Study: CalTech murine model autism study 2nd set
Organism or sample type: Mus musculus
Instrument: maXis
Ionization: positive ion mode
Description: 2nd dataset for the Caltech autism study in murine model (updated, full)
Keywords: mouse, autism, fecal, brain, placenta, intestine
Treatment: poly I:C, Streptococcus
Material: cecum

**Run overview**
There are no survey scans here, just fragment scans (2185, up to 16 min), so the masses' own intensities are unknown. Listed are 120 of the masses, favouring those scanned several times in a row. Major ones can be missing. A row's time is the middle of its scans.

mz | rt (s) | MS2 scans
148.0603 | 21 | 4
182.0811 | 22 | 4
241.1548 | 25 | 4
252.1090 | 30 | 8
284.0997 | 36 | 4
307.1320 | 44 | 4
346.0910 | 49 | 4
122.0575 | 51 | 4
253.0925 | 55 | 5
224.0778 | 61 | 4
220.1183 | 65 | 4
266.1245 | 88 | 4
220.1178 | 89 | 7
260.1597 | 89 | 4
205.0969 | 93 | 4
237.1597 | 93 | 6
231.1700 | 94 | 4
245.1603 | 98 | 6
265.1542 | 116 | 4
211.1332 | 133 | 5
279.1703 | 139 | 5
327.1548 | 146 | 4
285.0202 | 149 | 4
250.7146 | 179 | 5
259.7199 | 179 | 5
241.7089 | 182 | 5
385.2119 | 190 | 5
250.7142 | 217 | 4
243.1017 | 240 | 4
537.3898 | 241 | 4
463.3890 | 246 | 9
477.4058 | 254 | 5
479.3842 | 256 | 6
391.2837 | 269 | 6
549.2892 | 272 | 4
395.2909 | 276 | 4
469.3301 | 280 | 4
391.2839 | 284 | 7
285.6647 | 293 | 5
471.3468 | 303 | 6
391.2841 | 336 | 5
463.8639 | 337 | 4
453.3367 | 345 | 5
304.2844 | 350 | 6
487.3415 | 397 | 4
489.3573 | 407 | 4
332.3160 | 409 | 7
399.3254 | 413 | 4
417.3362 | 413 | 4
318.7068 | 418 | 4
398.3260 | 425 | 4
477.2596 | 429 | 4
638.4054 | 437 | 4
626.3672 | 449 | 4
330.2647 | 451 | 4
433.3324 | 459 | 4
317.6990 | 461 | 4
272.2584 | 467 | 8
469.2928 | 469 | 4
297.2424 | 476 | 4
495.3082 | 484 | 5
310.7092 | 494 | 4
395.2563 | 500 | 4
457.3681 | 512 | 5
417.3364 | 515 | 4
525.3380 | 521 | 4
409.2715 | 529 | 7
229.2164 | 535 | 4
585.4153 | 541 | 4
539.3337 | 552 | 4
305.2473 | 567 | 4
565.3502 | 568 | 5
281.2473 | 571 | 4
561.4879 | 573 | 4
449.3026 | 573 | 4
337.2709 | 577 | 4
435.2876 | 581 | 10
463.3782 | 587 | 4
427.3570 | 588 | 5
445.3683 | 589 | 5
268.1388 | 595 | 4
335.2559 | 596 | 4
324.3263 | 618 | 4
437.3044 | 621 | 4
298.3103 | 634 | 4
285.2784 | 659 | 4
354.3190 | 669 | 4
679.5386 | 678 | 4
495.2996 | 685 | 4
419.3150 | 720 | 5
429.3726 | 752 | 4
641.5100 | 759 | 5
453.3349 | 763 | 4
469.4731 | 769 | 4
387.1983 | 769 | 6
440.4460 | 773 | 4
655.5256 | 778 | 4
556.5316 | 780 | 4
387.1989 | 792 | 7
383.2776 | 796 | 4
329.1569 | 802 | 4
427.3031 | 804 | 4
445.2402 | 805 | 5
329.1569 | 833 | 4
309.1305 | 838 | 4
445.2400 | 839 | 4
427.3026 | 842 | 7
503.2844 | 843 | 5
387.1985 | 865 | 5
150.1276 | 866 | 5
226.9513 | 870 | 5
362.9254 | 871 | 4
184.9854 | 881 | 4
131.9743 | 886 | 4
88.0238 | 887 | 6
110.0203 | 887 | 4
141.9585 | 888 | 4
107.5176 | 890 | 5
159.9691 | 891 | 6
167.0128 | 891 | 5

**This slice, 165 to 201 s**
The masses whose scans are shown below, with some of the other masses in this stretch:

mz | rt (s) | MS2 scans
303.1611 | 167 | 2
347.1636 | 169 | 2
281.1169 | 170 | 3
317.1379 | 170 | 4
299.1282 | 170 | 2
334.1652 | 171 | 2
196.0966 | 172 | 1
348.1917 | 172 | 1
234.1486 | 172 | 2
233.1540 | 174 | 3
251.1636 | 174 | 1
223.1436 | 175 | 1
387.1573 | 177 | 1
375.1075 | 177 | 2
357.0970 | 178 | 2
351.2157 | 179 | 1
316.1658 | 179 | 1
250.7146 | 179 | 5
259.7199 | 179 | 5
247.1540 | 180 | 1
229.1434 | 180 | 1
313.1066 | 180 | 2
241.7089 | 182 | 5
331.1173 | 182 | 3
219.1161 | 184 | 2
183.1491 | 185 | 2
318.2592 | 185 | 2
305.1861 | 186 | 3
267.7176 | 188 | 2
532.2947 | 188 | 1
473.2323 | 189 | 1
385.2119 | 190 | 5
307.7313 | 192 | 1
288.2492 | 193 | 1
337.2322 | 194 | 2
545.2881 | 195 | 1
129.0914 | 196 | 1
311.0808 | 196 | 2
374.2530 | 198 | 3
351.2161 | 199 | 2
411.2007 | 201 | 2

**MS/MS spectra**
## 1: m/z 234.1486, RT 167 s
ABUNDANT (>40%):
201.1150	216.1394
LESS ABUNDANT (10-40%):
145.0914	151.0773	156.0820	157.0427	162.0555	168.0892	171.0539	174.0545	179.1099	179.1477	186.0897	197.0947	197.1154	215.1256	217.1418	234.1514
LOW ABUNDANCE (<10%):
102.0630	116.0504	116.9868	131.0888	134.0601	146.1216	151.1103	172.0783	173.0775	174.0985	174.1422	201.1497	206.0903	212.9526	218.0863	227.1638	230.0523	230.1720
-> The ion is C14H20NO2+. Estimated probability 0.99.
Annotated peaks:
116.0504: C8H6N+
134.0601: C8H8NO+
156.0820: C11H10N+
162.0555: C9H8NO2+ (C5H12 lost)
201.1150: C13H15NO+•
216.1394: C14H18NO+ (H2O lost)
234.1514: C14H20NO2+ (precursor)

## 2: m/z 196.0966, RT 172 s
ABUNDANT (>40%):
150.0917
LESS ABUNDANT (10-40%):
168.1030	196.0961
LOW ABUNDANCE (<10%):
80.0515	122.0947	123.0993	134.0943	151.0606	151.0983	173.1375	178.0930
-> Best ion formula, uncertain: C10H14NO3+. This spectrum alone may not be enough to confirm it. Estimated probability 0.58.
Annotated peaks:
150.0917: C9H12NO+ (CH2O2 lost)
168.1030: C9H14NO2+ (CO lost)
196.0961: C10H14NO3+ (precursor)

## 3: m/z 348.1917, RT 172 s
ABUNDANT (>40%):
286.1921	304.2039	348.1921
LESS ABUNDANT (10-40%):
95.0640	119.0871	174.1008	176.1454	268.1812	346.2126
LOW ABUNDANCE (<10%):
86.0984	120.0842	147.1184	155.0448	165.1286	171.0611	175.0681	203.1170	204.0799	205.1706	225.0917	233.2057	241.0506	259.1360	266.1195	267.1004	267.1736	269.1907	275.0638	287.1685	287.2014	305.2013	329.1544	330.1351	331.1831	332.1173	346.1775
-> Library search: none. Candidate ion formulas, none certain: C18H26N3O4+ 0.10. Mass differences fit CO2 to 304.2039. By mass alone: 165.1286 C11H17O+.

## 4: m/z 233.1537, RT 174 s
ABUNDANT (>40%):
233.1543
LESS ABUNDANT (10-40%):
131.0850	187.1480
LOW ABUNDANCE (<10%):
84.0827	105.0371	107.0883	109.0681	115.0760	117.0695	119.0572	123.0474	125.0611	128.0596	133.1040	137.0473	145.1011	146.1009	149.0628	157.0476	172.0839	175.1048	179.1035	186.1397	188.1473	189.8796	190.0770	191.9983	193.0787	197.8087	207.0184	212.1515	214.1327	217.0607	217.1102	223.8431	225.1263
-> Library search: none. No formula scored well. Mass differences fit CH2O2 to 187.1480. By mass alone: 145.1011 C11H13+, 125.0611 C7H9O2+.

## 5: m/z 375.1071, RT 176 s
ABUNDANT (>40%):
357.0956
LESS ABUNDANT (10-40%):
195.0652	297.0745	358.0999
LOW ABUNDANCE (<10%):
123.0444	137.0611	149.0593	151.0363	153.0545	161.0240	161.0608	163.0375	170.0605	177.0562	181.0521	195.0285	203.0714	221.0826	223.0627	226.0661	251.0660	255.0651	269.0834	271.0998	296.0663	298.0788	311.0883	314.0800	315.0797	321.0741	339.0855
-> Ion C19H19O8+, likely [M+H]+ of C19H18O8; structure open. Estimated probability 0.86.
Annotated peaks:
149.0593: C9H9O2+
161.0608: C10H9O2+
195.0652: C10H11O4+
203.0714: C12H11O3+
269.0834: C16H13O4+
297.0745: C17H13O5+ (C2H6O3 lost)
321.0741: C19H13O5+ (3 H2O lost)
357.0956: C19H17O7+ (H2O lost)

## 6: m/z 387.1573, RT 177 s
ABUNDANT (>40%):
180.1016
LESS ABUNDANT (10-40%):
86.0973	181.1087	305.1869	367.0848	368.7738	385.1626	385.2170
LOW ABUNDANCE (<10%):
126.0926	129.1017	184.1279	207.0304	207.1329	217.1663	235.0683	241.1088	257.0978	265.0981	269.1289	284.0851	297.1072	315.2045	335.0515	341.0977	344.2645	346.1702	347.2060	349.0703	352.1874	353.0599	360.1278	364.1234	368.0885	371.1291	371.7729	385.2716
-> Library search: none. No formula scored well. By mass alone: 126.0926 C7H12NO+, 86.0973 C5H12N+.

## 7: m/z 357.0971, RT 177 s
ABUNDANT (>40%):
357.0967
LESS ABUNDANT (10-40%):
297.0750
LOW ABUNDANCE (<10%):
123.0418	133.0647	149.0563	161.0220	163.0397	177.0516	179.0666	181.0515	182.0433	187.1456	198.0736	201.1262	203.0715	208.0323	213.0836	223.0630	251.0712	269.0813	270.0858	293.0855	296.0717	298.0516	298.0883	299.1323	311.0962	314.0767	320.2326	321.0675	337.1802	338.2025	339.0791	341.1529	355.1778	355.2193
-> Appears at about the same time as scan 5, and the two masses fit one molecule, C19H18O8, as [M+H]+ there and [M+H-H2O]+ here. The ion is then C19H17O7+.
Annotated peaks:
133.0647: C9H9O+
163.0397: C9H7O3+
203.0715: C12H11O3+
251.0712: C16H11O3+
269.0813: C16H13O4+ (C3H4O3 lost)
297.0750: C17H13O5+ (C2H4O2 lost)
314.0767: C17H14O6+•
357.0967: C19H17O7+ (precursor)

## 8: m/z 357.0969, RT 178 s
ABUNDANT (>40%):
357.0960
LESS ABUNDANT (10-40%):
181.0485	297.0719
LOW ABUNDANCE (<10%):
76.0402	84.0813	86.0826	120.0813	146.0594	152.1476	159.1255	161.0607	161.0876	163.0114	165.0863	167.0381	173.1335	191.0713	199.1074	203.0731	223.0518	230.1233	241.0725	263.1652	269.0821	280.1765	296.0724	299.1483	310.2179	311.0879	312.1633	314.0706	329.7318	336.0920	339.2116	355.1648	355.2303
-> Comes out with scan 5, and together they fit one molecule, C19H18O8, as [M+H]+ there and [M+H-H2O]+ here. Going by this scan only: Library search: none. No formula scored well. By mass alone: 173.1335 C13H17+, 120.0813 C8H10N+, 84.0813 C5H10N+, 76.0402 C2H6NO2+.

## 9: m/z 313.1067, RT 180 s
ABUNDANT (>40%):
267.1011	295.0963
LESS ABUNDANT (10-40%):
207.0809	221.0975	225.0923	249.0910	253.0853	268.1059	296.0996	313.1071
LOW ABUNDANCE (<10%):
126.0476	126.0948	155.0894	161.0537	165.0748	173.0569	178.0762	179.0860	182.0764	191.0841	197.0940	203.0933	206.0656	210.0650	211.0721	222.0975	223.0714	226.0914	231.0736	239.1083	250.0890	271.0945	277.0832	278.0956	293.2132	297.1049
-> The ion is C18H17O5+. Estimated probability 1.00.
Annotated peaks:
179.0860: C14H11+
207.0809: C15H11O+
221.0975: C16H13O+ (C2H4O4 lost)
225.0923: C15H13O2+ (C3H4O3 lost)
239.1083: C16H15O2+ (C2H2O3 lost)
249.0910: C17H13O2+ (CH2O2 + H2O lost)
253.0853: C16H13O3+ (C2H4O2 lost)
267.1011: C17H15O3+ (CH2O2 lost)
295.0963: C18H15O4+ (H2O lost)
313.1071: C18H17O5+ (precursor)

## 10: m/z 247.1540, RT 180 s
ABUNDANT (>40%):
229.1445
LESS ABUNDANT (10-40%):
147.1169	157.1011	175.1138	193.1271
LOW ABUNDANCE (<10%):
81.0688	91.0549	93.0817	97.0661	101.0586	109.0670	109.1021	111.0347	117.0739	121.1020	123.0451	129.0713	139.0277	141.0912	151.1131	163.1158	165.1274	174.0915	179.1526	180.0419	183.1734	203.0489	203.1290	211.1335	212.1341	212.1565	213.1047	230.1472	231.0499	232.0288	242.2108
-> Ion C12H23O5+, likely [M+H]+ of C12H22O5; structure open. Estimated probability 0.94.
Annotated peaks:
101.0586: C5H9O2+
109.1021: C8H13+
121.1020: C9H13+
141.0912: C8H13O2+
147.1169: C11H15+
151.1131: C10H15O+
157.1011: C12H13+
165.1274: C11H17O+
211.1335: C12H19O3+ (2 H2O lost)
229.1445: C12H21O4+ (H2O lost)

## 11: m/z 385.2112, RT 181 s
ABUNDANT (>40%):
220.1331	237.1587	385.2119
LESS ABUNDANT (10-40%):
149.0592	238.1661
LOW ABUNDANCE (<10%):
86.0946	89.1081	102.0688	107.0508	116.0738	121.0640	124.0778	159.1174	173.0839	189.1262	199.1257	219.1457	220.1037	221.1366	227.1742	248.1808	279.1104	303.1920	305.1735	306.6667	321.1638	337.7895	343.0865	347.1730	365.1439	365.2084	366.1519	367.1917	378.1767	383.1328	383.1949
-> The ion is C22H29N2O4+. Estimated probability 0.99.
Annotated peaks:
89.1081: C4H13N2+
121.0640: C8H9O+
149.0592: C9H9O2+
159.1174: C12H15+
189.1262: C13H17O+
220.1331: C13H18NO2+
227.1742: C12H23N2O2+
237.1587: C13H21N2O2+
305.1735: C18H25O4+ (C4H4N2 lost)
385.2119: C22H29N2O4+ (precursor)

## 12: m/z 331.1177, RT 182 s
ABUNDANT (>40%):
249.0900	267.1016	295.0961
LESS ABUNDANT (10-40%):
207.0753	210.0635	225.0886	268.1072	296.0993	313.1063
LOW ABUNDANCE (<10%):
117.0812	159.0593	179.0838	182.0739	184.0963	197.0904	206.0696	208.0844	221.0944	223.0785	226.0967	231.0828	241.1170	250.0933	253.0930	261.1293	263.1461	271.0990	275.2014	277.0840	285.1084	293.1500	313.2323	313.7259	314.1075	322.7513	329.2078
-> The ion is C18H19O6+. This ion alone may not settle the call. Estimated probability 0.91.
Annotated peaks:
249.0900: C17H13O2+
267.1016: C17H15O3+ (CH2O2 + H2O lost)
271.0990: C16H15O4+ (C2H4O2 lost)
295.0961: C18H15O4+ (2 H2O lost)
313.1063: C18H17O5+ (H2O lost)

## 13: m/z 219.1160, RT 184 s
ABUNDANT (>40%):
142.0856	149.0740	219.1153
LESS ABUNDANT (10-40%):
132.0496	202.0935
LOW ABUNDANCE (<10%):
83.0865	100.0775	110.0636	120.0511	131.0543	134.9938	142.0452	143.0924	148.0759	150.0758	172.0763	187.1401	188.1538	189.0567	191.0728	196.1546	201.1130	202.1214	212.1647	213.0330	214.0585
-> Best ion formula, uncertain: C9H19N2O2S+. This spectrum alone may not be enough to confirm it. Estimated probability 0.70.
Annotated peaks:
83.0865: C6H11+
142.0856: C7H12NO2+ (C2H7NS lost)
149.0740: C5H13N2OS+ (C4H6O lost)
219.1153: C9H19N2O2S+ (precursor)
Chance of each structure for C9H18N2O2S [M+H]+:
0.10 CC(C)C(=O)NCCC(=O)NCCS (in silico)
0.05 N-[3-oxo-3-(2-sulfanylethylamino)propyl]butanamide, CCCC(=O)NCCC(=O)NCCS
0.85 none of these

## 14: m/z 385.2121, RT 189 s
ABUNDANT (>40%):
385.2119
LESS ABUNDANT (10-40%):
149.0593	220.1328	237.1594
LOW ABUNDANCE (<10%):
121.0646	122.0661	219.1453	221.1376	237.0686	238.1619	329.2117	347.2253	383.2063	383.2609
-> The ion is C22H29N2O4+. Estimated probability 0.99.
Annotated peaks:
121.0646: C8H9O+
149.0593: C9H9O2+
220.1328: C13H18NO2+
237.1594: C13H21N2O2+
385.2119: C22H29N2O4+ (precursor)

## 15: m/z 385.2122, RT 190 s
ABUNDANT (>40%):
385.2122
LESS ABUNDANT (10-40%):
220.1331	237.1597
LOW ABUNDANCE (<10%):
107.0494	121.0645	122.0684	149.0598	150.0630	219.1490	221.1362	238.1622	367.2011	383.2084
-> The ion is C22H29N2O4+. Estimated probability 0.99.
Annotated peaks:
121.0645: C8H9O+
149.0598: C9H9O2+
219.1490: C13H19N2O+
220.1331: C13H18NO2+
237.1597: C13H21N2O2+

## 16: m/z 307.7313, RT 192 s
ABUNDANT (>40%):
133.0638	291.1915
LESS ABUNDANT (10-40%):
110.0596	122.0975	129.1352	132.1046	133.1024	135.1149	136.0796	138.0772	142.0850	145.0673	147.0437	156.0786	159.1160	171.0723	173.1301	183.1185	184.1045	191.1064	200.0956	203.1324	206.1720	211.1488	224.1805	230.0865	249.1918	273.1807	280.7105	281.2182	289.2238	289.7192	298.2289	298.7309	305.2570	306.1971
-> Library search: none. No formula scored well. Mass differences fit H2O to 289.7192.

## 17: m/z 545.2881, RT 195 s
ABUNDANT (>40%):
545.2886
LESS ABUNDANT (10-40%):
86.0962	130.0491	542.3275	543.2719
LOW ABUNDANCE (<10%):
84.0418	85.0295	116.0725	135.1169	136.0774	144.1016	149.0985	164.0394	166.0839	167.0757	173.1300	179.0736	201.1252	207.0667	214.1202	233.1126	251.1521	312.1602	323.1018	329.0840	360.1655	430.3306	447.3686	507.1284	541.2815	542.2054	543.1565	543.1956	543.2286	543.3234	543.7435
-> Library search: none. No formula scored well. By mass alone: 135.1169 C10H15+, 86.0962 C5H12N+, 85.0295 C4H5O2+.

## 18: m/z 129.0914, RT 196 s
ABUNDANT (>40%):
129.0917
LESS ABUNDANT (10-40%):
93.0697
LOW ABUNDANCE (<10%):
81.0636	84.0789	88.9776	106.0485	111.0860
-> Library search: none. No formula scored well. Mass differences fit 2 H2O to 93.0697.

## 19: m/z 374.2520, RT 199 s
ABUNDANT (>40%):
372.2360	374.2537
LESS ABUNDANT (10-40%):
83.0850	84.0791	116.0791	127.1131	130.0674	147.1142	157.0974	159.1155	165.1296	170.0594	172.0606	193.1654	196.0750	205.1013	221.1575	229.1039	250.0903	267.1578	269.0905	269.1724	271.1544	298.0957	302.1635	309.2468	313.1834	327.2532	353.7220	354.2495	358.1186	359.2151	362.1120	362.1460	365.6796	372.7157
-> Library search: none. No formula scored well. By mass alone: 127.1131 C8H15O+, 83.0850 C6H11+.

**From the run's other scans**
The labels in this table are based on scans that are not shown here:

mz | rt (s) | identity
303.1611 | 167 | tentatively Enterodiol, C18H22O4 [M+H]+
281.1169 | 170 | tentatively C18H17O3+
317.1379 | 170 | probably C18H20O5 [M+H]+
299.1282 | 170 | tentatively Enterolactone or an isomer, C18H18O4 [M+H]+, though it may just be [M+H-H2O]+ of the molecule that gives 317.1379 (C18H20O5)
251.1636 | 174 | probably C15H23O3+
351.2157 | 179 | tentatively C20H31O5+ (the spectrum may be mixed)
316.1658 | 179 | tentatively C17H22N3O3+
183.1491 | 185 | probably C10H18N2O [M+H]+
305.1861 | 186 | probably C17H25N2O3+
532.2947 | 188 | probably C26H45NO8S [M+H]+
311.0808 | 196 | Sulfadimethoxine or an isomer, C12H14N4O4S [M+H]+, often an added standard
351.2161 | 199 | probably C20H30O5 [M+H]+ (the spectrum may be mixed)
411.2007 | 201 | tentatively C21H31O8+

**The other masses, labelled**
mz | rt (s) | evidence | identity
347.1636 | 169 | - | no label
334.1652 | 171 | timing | probably [M+NH4]+ of the molecule that gives 317.1379 (C18H20O5)
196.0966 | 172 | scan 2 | tentatively C10H14NO3+
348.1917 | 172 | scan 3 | no label
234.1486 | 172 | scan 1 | C14H20NO2+
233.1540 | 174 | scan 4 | no label
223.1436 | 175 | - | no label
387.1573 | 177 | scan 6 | no label
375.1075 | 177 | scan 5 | probably C19H18O8 [M+H]+
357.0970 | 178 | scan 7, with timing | probably [M+H-H2O]+ of the molecule that gives 375.1075 (C19H18O8)
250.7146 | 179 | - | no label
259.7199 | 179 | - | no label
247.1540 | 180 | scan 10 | probably C12H22O5 [M+H]+
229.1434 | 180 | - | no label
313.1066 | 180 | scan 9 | C18H17O5+
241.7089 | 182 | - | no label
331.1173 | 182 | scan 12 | probably C18H19O6+
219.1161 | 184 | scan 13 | tentatively C9H19N2O2S+
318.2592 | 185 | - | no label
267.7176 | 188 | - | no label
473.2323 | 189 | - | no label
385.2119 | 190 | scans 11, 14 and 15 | C22H29N2O4+
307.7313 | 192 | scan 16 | no label
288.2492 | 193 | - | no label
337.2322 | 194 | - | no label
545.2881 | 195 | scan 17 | no label
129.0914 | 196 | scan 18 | no label
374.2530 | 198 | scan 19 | no label

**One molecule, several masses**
- At 170 s, 2 masses probably come from one molecule, C18H20O5: 317.1379 [M+H]+ and 334.1652 [M+NH4]+.
- At 177 s, 2 masses probably come from one molecule, C19H18O8: 375.1075 [M+H]+ and 357.0970 [M+H-H2O]+.